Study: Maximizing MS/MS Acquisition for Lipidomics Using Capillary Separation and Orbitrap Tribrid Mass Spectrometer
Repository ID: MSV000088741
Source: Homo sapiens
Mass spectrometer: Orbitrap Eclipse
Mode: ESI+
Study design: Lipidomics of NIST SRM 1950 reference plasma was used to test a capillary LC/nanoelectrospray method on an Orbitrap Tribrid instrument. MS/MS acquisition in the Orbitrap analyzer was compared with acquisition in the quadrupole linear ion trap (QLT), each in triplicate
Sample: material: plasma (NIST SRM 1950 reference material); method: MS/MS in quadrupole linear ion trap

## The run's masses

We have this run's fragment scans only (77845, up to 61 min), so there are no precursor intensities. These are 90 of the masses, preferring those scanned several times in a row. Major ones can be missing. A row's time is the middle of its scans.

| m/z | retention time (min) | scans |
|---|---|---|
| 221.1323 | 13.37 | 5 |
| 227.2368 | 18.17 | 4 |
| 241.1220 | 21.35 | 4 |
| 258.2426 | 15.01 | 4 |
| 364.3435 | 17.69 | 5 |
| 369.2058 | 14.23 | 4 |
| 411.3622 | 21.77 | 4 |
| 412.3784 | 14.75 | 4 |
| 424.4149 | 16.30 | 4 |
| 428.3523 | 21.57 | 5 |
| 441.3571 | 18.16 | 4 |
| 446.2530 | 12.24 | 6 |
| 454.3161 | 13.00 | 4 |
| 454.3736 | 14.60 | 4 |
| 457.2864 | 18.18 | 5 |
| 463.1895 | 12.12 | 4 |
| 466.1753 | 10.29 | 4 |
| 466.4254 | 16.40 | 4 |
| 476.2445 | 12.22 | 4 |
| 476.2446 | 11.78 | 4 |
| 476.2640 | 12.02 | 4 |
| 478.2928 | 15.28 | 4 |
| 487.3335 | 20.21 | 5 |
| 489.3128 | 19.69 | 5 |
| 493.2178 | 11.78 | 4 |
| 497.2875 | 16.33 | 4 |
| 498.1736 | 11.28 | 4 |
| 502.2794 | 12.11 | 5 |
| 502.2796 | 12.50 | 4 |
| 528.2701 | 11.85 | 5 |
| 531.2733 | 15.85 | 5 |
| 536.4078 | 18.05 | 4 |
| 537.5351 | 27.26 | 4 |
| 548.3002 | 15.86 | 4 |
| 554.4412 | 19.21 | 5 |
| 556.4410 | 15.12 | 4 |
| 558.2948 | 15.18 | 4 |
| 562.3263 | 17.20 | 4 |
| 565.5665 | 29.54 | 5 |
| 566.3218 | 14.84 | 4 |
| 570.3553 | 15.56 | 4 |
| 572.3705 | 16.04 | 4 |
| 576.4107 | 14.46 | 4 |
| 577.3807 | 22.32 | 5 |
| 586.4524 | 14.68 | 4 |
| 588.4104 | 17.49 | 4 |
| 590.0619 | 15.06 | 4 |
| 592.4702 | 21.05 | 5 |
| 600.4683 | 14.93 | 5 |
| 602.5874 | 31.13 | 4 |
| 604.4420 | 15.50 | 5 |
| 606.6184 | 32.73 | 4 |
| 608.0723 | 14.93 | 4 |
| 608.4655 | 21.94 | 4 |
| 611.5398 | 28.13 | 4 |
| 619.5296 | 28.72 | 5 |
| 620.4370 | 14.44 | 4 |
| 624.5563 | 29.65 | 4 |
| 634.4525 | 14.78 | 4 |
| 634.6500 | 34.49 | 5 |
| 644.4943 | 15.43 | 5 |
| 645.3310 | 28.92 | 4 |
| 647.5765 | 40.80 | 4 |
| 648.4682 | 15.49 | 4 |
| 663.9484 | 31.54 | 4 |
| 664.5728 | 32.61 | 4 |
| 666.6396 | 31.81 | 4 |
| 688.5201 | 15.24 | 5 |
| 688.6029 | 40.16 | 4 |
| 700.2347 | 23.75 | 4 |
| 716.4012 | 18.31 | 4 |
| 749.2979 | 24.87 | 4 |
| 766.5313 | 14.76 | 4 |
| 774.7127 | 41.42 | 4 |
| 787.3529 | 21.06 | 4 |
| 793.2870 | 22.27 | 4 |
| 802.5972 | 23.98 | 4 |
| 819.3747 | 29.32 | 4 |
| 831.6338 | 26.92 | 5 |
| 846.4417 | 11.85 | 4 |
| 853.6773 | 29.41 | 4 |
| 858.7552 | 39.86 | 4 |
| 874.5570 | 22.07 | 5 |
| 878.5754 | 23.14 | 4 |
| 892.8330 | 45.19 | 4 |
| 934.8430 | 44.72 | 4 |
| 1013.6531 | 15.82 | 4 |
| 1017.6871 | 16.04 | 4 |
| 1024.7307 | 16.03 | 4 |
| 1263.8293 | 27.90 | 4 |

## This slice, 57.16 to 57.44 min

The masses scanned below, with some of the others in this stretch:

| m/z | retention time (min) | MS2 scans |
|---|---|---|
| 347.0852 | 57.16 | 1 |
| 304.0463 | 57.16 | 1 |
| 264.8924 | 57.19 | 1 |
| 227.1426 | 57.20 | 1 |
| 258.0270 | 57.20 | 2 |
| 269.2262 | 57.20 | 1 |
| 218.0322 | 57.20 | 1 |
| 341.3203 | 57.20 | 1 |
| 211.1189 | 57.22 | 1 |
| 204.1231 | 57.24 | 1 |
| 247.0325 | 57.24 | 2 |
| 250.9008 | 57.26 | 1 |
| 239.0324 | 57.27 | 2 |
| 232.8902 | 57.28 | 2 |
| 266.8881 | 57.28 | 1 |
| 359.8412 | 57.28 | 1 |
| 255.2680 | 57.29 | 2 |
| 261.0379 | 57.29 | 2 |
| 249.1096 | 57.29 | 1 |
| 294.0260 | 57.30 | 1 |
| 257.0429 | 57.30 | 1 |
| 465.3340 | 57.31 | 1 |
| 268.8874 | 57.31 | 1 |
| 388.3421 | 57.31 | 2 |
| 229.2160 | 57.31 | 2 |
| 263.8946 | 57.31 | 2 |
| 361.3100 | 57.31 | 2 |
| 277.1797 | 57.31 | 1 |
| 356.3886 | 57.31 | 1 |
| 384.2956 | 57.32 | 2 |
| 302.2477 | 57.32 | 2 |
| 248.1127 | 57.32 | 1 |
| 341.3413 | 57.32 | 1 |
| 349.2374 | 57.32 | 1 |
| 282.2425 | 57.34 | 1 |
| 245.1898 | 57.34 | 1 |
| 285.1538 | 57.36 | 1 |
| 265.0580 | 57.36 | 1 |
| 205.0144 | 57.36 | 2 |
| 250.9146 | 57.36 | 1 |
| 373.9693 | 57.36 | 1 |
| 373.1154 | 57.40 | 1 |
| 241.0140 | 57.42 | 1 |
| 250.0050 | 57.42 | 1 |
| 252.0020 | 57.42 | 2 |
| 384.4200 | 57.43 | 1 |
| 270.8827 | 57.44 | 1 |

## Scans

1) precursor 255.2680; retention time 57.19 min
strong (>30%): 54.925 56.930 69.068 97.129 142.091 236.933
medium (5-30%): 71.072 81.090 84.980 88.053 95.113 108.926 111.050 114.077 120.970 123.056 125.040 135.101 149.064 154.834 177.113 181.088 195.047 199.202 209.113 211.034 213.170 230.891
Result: Formula: undetermined. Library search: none.

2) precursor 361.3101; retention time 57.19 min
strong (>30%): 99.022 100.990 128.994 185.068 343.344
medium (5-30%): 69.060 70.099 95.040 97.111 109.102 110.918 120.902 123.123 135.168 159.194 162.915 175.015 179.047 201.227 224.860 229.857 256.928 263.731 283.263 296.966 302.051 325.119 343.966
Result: Losses from the precursor: C6H6 to 283.263. Formula: undetermined. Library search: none.

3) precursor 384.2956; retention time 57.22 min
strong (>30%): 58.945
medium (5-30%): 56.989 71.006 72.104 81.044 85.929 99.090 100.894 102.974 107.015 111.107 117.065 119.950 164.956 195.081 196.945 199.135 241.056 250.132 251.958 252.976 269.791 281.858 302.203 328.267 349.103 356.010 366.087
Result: Formula: undetermined. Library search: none.

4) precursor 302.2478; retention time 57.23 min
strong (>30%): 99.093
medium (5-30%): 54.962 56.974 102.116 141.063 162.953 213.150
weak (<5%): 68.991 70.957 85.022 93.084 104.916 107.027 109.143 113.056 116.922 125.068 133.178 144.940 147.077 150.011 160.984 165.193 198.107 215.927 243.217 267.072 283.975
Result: Tentative composition C20H32NO+. Much of the strong signal is not assigned to this ion.

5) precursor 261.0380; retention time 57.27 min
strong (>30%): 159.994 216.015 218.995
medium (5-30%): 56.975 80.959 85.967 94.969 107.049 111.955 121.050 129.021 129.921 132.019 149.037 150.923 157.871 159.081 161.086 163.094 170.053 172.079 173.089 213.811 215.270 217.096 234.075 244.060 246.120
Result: Losses from the precursor: CH3NO to 216.015. Formula: undetermined. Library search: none.

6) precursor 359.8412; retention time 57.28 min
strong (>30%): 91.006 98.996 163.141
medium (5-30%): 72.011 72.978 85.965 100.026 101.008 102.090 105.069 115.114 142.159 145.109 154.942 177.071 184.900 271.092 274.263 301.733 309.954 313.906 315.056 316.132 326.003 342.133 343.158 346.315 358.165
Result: Formula: undetermined. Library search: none.

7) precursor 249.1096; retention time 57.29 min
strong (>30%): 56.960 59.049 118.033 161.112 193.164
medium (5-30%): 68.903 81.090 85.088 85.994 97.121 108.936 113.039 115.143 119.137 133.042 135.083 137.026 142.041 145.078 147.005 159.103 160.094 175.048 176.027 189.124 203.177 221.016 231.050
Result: Tentative composition C12H18NaO4+. Much of the strong signal is not assigned to this ion.

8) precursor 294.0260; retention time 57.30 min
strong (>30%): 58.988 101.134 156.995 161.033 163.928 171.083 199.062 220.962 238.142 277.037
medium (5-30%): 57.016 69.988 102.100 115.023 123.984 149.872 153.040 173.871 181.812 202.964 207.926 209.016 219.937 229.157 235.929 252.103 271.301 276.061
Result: Formula: undetermined. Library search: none.

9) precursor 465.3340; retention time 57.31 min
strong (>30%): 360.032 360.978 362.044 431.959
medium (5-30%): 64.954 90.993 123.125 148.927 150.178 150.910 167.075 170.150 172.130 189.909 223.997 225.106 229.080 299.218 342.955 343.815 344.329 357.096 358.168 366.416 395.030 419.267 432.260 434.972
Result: Tentative composition C26H50KO4+. This ion alone may not settle the call. Much of the strong signal is not assigned to this ion.

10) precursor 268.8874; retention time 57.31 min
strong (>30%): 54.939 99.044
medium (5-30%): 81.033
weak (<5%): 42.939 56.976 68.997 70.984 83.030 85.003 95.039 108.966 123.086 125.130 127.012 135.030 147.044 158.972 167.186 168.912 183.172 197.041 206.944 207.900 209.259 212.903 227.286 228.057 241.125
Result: Formula: undetermined. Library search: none.

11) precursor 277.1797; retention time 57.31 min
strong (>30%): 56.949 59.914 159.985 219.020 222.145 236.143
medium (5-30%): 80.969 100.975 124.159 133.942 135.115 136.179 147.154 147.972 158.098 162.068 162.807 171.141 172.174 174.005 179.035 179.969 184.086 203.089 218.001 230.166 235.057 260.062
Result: Tentative composition C17H25O3+. This ion alone may not settle the call. Much of the strong signal is not assigned to this ion.

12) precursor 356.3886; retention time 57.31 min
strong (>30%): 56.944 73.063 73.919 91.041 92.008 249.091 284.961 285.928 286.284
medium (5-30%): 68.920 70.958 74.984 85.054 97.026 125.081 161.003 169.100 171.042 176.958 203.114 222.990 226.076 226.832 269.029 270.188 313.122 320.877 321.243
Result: Tentative composition C23H50NO+. Much of the strong signal is not assigned to this ion.

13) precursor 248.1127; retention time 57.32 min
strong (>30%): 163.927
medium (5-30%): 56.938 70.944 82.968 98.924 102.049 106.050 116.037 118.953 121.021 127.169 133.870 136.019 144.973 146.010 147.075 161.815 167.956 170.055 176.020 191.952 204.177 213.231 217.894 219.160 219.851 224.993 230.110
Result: Formula: undetermined. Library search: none.

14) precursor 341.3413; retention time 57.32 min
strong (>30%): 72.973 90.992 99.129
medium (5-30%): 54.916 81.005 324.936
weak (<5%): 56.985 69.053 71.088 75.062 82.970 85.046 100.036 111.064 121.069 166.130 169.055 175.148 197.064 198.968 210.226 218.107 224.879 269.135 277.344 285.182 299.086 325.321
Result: Tentative composition C22H45O2+. Much of the strong signal is not assigned to this ion.

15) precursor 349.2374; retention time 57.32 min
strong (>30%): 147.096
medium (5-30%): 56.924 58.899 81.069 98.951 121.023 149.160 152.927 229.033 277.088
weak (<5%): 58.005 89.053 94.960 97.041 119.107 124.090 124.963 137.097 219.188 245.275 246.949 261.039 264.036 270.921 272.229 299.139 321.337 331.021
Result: Tentative composition C21H33O4+. Much of the strong signal is not assigned to this ion.

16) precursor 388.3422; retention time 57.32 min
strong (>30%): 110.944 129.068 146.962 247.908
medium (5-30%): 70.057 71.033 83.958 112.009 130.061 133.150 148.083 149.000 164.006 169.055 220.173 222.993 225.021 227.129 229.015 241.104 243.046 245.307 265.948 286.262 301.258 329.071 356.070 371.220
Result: Tentative composition C22H46NO4+. A better scan would help confirm this. Much of the strong signal is not assigned to this ion.

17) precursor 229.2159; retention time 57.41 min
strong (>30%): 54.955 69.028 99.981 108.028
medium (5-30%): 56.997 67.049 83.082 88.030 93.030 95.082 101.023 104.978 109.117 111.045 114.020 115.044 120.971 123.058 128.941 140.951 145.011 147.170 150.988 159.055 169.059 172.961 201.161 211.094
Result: Tentative composition C14H29O2+. The call may need more than this one scan. Much of the strong signal is not assigned to this ion.

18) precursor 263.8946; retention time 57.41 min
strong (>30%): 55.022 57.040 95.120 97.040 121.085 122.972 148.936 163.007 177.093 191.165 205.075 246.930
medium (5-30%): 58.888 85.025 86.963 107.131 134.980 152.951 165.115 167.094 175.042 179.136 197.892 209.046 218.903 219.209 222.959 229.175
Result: Formula: undetermined. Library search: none.

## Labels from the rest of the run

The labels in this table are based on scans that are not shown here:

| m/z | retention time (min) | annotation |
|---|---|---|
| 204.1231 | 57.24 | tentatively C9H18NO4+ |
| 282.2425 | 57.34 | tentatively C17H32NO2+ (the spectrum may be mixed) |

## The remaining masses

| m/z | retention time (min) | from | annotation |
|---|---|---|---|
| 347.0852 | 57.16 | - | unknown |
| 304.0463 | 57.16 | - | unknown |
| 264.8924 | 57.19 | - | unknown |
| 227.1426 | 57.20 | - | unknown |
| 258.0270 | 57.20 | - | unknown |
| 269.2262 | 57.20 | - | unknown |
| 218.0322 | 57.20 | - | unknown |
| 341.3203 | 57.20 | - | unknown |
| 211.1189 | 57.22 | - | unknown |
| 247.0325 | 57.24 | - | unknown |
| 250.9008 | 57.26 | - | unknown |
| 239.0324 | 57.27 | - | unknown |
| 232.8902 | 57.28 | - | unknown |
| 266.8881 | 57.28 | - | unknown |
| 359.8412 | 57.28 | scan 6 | unknown |
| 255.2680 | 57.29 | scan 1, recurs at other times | unknown (perhaps background, or a peak's tail) |
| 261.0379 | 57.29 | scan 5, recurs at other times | unknown (perhaps background, or a peak's tail) |
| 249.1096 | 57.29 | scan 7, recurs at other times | tentatively C12H18NaO4+ (the spectrum may be mixed) (perhaps background, or a peak's tail) |
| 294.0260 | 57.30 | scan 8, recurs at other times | unknown (perhaps background, or a peak's tail) |
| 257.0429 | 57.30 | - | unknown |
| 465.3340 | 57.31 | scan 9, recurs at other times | tentatively C26H50KO4+ (the spectrum may be mixed) (perhaps background, or a peak's tail) |
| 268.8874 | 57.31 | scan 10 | unknown |
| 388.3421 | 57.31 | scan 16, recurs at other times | tentatively C22H46NO4+ (the spectrum may be mixed) (perhaps background, or a peak's tail) |
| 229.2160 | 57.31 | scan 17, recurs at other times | tentatively C14H29O2+ (the spectrum may be mixed) (perhaps background, or a peak's tail) |
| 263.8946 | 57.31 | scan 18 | unknown |
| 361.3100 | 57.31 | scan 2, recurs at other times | unknown (perhaps background, or a peak's tail) |
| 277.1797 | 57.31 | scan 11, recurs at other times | tentatively C17H25O3+ (the spectrum may be mixed) (perhaps background, or a peak's tail) |
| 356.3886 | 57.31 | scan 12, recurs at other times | tentatively C23H50NO+ (the spectrum may be mixed) (perhaps background, or a peak's tail) |
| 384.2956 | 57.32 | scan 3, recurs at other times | unknown (perhaps background, or a peak's tail) |
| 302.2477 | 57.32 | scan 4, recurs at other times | tentatively C20H32NO+ (the spectrum may be mixed) (perhaps background, or a peak's tail) |
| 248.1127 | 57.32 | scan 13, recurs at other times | unknown (perhaps background, or a peak's tail) |
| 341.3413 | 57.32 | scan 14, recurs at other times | tentatively C22H45O2+ (the spectrum may be mixed) (perhaps background, or a peak's tail) |
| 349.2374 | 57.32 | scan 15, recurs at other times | tentatively C21H33O4+ (the spectrum may be mixed) (perhaps background, or a peak's tail) |
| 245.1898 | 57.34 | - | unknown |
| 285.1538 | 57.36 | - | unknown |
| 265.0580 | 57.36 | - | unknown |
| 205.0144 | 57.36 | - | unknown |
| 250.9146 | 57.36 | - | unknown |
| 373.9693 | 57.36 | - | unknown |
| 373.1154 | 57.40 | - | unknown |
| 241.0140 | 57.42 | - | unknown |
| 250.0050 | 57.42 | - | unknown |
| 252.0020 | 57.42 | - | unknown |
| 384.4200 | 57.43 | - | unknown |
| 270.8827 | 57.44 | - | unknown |